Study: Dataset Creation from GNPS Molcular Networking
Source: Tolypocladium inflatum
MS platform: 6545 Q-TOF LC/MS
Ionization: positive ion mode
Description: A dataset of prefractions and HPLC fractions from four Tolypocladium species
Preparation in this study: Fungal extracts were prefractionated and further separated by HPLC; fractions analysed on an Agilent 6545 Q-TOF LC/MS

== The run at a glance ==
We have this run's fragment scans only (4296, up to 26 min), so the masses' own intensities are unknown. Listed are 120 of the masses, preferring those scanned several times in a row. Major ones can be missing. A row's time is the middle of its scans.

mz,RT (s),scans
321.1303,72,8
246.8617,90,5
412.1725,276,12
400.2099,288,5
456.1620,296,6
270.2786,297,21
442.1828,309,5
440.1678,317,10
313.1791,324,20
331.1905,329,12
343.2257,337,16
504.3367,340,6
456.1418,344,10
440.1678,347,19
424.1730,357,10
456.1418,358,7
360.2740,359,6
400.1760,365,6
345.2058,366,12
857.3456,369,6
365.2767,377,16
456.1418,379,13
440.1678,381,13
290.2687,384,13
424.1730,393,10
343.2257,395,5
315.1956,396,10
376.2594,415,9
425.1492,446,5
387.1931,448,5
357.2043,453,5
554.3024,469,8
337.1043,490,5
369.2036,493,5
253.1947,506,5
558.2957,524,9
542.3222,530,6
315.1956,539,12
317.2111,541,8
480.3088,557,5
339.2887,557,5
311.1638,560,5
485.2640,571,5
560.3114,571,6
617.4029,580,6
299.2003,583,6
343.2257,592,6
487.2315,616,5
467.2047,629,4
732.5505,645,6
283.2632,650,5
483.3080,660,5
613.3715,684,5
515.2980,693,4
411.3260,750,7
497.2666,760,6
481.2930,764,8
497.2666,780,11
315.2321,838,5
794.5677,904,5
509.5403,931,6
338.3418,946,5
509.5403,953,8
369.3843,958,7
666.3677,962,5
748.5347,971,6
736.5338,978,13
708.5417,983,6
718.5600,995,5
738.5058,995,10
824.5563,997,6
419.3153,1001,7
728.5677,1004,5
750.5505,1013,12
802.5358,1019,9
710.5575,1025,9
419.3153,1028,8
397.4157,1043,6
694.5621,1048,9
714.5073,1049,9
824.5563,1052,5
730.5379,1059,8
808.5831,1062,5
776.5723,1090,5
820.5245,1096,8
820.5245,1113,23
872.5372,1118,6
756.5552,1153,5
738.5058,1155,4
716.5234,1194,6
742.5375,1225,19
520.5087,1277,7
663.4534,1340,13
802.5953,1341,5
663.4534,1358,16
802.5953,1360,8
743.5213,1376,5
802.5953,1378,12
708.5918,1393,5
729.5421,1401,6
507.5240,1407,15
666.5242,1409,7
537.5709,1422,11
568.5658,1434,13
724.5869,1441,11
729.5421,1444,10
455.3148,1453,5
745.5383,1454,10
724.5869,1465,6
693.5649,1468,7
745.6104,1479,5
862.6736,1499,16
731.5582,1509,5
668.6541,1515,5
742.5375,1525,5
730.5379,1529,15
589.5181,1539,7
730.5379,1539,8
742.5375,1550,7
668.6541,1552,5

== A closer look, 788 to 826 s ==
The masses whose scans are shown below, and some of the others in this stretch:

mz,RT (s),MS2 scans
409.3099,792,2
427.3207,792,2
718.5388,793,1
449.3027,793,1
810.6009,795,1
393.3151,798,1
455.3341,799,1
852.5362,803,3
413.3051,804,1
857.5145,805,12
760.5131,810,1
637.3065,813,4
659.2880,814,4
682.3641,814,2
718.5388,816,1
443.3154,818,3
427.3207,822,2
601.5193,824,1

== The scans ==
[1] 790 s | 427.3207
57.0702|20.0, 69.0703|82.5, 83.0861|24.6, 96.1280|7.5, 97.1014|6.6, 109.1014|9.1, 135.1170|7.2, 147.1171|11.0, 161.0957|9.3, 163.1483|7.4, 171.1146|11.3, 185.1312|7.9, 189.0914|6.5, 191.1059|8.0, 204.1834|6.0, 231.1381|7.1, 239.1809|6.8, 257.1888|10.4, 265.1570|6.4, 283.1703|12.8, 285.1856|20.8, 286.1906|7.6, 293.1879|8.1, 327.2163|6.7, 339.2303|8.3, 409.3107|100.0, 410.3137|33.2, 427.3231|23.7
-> Ion C28H43O3+, likely [M+H]+ of C28H42O3; structure open. Confidence 0.92.
Peaks:
  427.3231: C28H43O3+ (precursor)
  409.3107: C28H41O2+
  285.1856: C19H25O2+
  231.1381: C15H19O2+
  191.1059: C12H15O2+
  189.0914: C12H13O2+
  163.1483: C12H19+
  161.0957: C11H13O+
  147.1171: C11H15+
  135.1170: C10H15+
  109.1014: C8H13+
  97.1014: C7H13+
  83.0861: C6H11+
  69.0703: C5H9+
  57.0702: C4H9+

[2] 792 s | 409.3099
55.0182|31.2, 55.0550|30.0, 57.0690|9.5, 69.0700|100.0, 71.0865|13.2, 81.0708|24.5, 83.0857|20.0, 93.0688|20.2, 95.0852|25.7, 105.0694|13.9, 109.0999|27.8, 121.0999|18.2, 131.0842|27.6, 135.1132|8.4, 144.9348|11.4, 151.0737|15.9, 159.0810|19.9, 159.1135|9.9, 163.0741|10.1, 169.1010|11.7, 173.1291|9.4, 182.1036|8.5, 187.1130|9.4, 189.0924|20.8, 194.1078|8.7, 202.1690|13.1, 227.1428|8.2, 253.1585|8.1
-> Ion formula C28H41O2+; adduct and structure open. Another ion of the same compound would help confirm this. Confidence 0.92.
Peaks:
  253.1585: C18H21O+
  227.1428: C16H19O+
  169.1010: C13H13+
  159.0810: C11H11O+
  105.0694: C8H9+
  95.0852: C7H11+
  83.0857: C6H11+
  81.0708: C6H9+
  71.0865: C5H11+
  69.0700: C5H9+
  57.0690: C4H9+
  55.0550: C4H7+
  55.0182: C3H3O+

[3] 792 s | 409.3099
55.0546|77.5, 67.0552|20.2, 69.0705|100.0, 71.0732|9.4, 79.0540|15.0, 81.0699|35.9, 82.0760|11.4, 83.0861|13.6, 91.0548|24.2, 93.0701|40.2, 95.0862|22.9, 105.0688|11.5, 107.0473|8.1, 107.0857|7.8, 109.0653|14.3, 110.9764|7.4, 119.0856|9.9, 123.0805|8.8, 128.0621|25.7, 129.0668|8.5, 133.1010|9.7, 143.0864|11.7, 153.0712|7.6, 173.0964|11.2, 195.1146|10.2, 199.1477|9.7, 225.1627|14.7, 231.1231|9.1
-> Ion formula probably C28H41O2+. Confidence 0.60.
Peaks:
  199.1477: C15H19+
  173.0964: C12H13O+
  143.0864: C11H11+
  133.1010: C10H13+
  128.0621: C10H8+•
  123.0805: C8H11O+
  119.0856: C9H11+
  109.0653: C7H9O+
  107.0857: C8H11+
  95.0862: C7H11+
  93.0701: C7H9+
  91.0548: C7H7+
  83.0861: C6H11+
  81.0699: C6H9+
  79.0540: C6H7+
  69.0705: C5H9+
  67.0552: C5H7+
  55.0546: C4H7+

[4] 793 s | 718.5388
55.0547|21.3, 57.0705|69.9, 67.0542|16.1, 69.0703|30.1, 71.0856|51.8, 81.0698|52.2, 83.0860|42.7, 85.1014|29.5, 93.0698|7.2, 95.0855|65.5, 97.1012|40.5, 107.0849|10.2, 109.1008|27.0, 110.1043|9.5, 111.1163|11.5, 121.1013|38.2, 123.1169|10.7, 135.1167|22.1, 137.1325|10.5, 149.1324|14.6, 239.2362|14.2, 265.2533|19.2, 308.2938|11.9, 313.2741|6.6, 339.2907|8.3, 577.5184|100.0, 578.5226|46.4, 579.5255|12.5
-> Lipid: PE 34:1 (C39H76NO8P, [M+H]+). Only the total of carbons and double bonds is known.
Peaks:
  577.5184: C37H69O4+
  313.2741: C19H37O3+
  308.2938: C20H38NO+
  265.2533: C18H33O+
  239.2362: C16H31O+
  149.1324: C11H17+
  137.1325: C10H17+
  135.1167: C10H15+
  123.1169: C9H15+
  121.1013: C9H13+
  111.1163: C8H15+
  109.1008: C8H13+
  107.0849: C8H11+
  97.1012: C7H13+
  95.0855: C7H11+
  93.0698: C7H9+
  85.1014: C6H13+
  83.0860: C6H11+
  81.0698: C6H9+
  71.0856: C5H11+
  69.0703: C5H9+
  67.0542: C5H7+
  57.0705: C4H9+
  55.0547: C4H7+

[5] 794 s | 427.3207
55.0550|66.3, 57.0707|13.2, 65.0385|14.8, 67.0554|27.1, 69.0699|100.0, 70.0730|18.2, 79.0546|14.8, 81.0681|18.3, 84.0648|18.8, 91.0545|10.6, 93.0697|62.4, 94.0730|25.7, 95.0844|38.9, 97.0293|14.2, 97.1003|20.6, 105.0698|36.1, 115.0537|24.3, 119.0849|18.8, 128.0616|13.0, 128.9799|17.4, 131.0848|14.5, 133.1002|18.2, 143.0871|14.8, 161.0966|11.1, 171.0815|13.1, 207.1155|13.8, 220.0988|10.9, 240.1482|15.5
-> Ion formula C28H43O3+; adduct and structure open. Confidence 0.99.
Peaks:
  161.0966: C11H13O+
  133.1002: C10H13+
  131.0848: C10H11+
  128.0616: C10H8+•
  119.0849: C9H11+
  115.0537: C9H7+
  105.0698: C8H9+
  97.1003: C7H13+
  97.0293: C5H5O2+
  93.0697: C7H9+
  91.0545: C7H7+
  79.0546: C6H7+
  69.0699: C5H9+
  65.0385: C5H5+
  57.0707: C4H9+
  55.0550: C4H7+

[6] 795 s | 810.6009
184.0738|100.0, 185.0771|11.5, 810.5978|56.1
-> phosphatidylcholine; PC 38:4; C46H84NO8P; [M+H]+.
Peaks:
  810.5978: C46H85NO8P+ (precursor)
  184.0738: C5H15NO4P+

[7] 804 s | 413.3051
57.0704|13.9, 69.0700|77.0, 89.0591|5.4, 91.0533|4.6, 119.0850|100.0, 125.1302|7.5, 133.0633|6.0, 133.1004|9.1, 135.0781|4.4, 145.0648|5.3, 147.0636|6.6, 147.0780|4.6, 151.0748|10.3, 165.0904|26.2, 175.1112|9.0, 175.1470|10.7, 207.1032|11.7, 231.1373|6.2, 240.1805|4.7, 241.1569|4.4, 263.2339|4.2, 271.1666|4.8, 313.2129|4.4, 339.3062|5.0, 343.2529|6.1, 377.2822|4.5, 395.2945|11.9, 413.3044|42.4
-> Ion C27H41O3+, likely [M+H]+ of C27H40O3; structure open. Confidence 0.84.
Peaks:
  413.3044: C27H41O3+ (precursor)
  395.2945: C27H39O2+
  231.1373: C15H19O2+
  175.1112: C12H15O+
  165.0904: C10H13O2+
  151.0748: C9H11O2+
  145.0648: C10H9O+
  133.1004: C10H13+
  119.0850: C9H11+
  91.0533: C7H7+
  69.0700: C5H9+
  57.0704: C4H9+
Possible structures for C27H40O3 [M+H]+ (probability):
  COC1=CC(=O)C2C(=O)C1(CC=C(C)C)CC(CC=C(C)C)C2(C)CCC=C(C)C: 7%
  COC1=C(CC=C(C)C)C(=O)C2(CC=C(C)C)CC(CC=C(C)C)C(C)(C)C1C2=O: 5%
  COC1=CC(=O)C2(CC=C(C)C)CC(CC=C(C)C)C(C)(C)C1(CC=C(C)C)C2=O: 3%
  none of these: 85%

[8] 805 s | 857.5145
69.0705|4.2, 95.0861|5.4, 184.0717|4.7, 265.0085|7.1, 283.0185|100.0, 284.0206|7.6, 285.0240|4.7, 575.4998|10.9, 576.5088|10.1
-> Ion C43H79NaO13P+, likely [M+Na]+ of C43H79O13P; structure open. Confidence 0.95.
Peaks:
  575.4998: C35H68NaO4+
  283.0185: C6H13NaO9P+
  265.0085: C6H11NaO8P+
  95.0861: C7H11+
  69.0705: C5H9+

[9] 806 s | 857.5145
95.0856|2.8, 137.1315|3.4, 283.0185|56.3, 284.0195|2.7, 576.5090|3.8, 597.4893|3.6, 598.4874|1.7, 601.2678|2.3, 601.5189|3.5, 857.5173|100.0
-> Ion C43H79NaO13P+, likely [M+Na]+ of C43H79O13P; structure open. Confidence 0.95. Likely class: Glycerophospholipids.
Peaks:
  857.5173: C43H79NaO13P+ (precursor)
  601.5189: C39H69O4+
  597.4893: C39H65O4+
  283.0185: C6H13NaO9P+
  137.1315: C10H17+
  95.0856: C7H11+

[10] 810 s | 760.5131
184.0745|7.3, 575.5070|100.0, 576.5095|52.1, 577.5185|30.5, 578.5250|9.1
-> Lipid: PS 34:2 (C40H74NO10P, [M+H]+).
Peaks:
  577.5185: C37H69O4+
  576.5095: C33H71NO4P+

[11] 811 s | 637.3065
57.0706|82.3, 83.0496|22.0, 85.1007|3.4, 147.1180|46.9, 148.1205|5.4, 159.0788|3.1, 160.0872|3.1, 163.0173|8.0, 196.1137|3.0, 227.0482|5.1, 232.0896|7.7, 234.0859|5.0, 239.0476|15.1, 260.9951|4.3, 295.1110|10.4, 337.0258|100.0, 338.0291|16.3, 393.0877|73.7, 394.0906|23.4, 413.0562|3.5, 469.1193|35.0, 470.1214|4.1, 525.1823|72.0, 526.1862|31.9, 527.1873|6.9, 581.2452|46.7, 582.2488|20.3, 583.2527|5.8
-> Ion C33H51O8P2+, likely [M+H]+ of C33H50O8P2; structure open.

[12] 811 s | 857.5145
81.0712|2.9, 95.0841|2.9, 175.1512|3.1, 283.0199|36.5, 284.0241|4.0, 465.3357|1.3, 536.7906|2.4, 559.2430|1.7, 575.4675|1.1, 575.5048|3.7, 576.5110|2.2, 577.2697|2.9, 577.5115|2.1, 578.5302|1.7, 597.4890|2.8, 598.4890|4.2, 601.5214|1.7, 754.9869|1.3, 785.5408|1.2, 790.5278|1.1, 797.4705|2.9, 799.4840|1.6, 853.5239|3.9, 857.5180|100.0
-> Probably PI 34:2, C43H79O13P, as [M+Na]+. Confidence 0.88.
Peaks:
  857.5180: C43H79NaO13P+ (precursor)
  597.4890: C39H65O4+
  575.5048: C37H67O4+
  283.0199: C6H13NaO9P+

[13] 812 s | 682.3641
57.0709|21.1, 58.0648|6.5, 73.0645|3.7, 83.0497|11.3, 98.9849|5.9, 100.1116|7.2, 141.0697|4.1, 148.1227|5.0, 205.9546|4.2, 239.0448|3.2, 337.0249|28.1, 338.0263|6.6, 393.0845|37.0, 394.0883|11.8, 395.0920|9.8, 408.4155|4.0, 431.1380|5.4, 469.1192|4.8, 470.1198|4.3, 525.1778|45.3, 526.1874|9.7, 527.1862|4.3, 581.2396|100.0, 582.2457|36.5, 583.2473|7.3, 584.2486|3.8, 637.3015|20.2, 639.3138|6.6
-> Small ions: 100.1116 C6H14N+, 58.0648 C3H8N+. No formula scored well. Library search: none.

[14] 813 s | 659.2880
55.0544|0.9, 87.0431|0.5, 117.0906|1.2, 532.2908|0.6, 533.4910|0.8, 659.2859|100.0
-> Appears at about the same time as scan 11, and together they fit one molecule, C33H50O8P2, as [M+H]+ there and [M+Na]+ here. The ion is then C33H50NaO8P2+.
Peaks:
  659.2859: C33H50NaO8P2+ (precursor)
  117.0906: C6H13O2+
  87.0431: C4H7O2+
  55.0544: C4H7+

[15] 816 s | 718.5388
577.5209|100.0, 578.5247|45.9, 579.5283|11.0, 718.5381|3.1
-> phosphatidylethanolamine; PE 34:1; C39H76NO8P; [M+H]+. Sum composition; the individual chains are not resolved.
Peaks:
  718.5381: C39H77NO8P+ (precursor)
  577.5209: C37H69O4+

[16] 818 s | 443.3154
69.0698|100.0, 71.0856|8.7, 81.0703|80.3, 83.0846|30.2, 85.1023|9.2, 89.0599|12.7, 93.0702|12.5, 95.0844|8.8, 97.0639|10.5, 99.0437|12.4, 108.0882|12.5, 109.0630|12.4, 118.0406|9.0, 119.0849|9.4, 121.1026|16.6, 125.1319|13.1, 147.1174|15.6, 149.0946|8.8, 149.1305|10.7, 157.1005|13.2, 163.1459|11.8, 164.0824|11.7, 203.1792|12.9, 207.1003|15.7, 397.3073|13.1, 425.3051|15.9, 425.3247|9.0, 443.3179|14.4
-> Ion formula probably C28H43O4+. Confidence 0.84.
Peaks:
  443.3179: C28H43O4+ (precursor)
  425.3051: C28H41O3+
  203.1792: C15H23+
  164.0824: C10H12O2+•
  157.1005: C12H13+
  147.1174: C11H15+
  125.1319: C9H17+
  119.0849: C9H11+
  99.0437: C5H7O2+
  97.0639: C6H9O+
  93.0702: C7H9+
  83.0846: C6H11+
  81.0703: C6H9+
  71.0856: C5H11+
  69.0698: C5H9+

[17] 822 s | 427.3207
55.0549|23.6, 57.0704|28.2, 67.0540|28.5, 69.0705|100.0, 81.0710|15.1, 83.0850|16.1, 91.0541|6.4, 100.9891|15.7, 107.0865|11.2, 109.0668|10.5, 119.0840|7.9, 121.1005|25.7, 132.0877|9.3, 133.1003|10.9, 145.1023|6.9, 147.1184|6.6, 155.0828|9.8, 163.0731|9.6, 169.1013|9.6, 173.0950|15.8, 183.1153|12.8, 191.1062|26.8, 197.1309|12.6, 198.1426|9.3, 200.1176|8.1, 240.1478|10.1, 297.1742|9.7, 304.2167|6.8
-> Ion formula C28H43O3+; adduct and structure open. Confidence 0.97.
Peaks:
  191.1062: C12H15O2+
  169.1013: C13H13+
  133.1003: C10H13+
  121.1005: C9H13+
  107.0865: C8H11+
  91.0541: C7H7+
  83.0850: C6H11+
  69.0705: C5H9+
  67.0540: C5H7+
  57.0704: C4H9+
  55.0549: C4H7+

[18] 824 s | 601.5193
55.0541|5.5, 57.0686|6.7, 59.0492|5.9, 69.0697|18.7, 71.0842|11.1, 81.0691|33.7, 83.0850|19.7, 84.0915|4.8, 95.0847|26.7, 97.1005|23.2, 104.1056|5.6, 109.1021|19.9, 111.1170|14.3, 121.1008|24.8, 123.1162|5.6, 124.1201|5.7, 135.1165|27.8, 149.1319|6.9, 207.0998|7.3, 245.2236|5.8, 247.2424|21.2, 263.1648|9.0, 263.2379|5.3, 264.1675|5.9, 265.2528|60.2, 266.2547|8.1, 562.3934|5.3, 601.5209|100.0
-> Ion formula probably C39H69O4+. Confidence 0.84.
Peaks:
  601.5209: C39H69O4+ (precursor)
  265.2528: C18H33O+
  263.2379: C18H31O+
  263.1648: C16H23O3+
  247.2424: C18H31+
  149.1319: C11H17+
  135.1165: C10H15+
  123.1162: C9H15+
  121.1008: C9H13+
  111.1170: C8H15+
  109.1021: C8H13+
  97.1005: C7H13+
  95.0847: C7H11+
  83.0850: C6H11+
  81.0691: C6H9+
  69.0697: C5H9+
  59.0492: C3H7O+
  55.0541: C4H7+

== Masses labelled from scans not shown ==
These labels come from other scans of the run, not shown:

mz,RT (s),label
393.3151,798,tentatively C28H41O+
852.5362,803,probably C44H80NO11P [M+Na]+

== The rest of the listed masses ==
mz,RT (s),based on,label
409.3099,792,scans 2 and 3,probably C28H41O2+
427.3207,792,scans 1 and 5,probably C28H42O3 [M+H]+
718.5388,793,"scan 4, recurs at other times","PE 34:1, C39H76NO8P [M+H]+ (perhaps background, or a peak's tail)"
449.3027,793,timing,probably [M+Na]+ of the molecule that gives 427.3207 (C28H42O3)
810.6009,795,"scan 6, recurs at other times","PC 38:4, C46H84NO8P [M+H]+ (perhaps background, or a peak's tail)"
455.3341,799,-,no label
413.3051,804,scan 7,probably C27H40O3 [M+H]+
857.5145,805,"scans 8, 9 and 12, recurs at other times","likely PI 34:2, C43H79O13P [M+Na]+ (perhaps background, or a peak's tail)"
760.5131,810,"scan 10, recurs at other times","PS 34:2, C40H74NO10P [M+H]+ (perhaps background, or a peak's tail)"
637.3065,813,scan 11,probably C33H50O8P2 [M+H]+
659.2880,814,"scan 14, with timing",probably [M+Na]+ of the molecule that gives 637.3065 (C33H50O8P2)
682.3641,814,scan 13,no label
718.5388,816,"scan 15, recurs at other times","PE 34:1, C39H76NO8P [M+H]+ (perhaps background, or a peak's tail)"
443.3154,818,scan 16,tentatively C28H43O4+
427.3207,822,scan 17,C28H43O3+
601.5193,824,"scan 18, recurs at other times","tentatively C39H69O4+ (perhaps background, or a peak's tail)"

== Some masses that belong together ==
- At 792 s, 2 masses probably come from one molecule, C28H42O3: 427.3207 [M+H]+ and 449.3027 [M+Na]+.
- At 813 s, 2 masses probably come from one molecule, C33H50O8P2: 637.3065 [M+H]+ and 659.2880 [M+Na]+.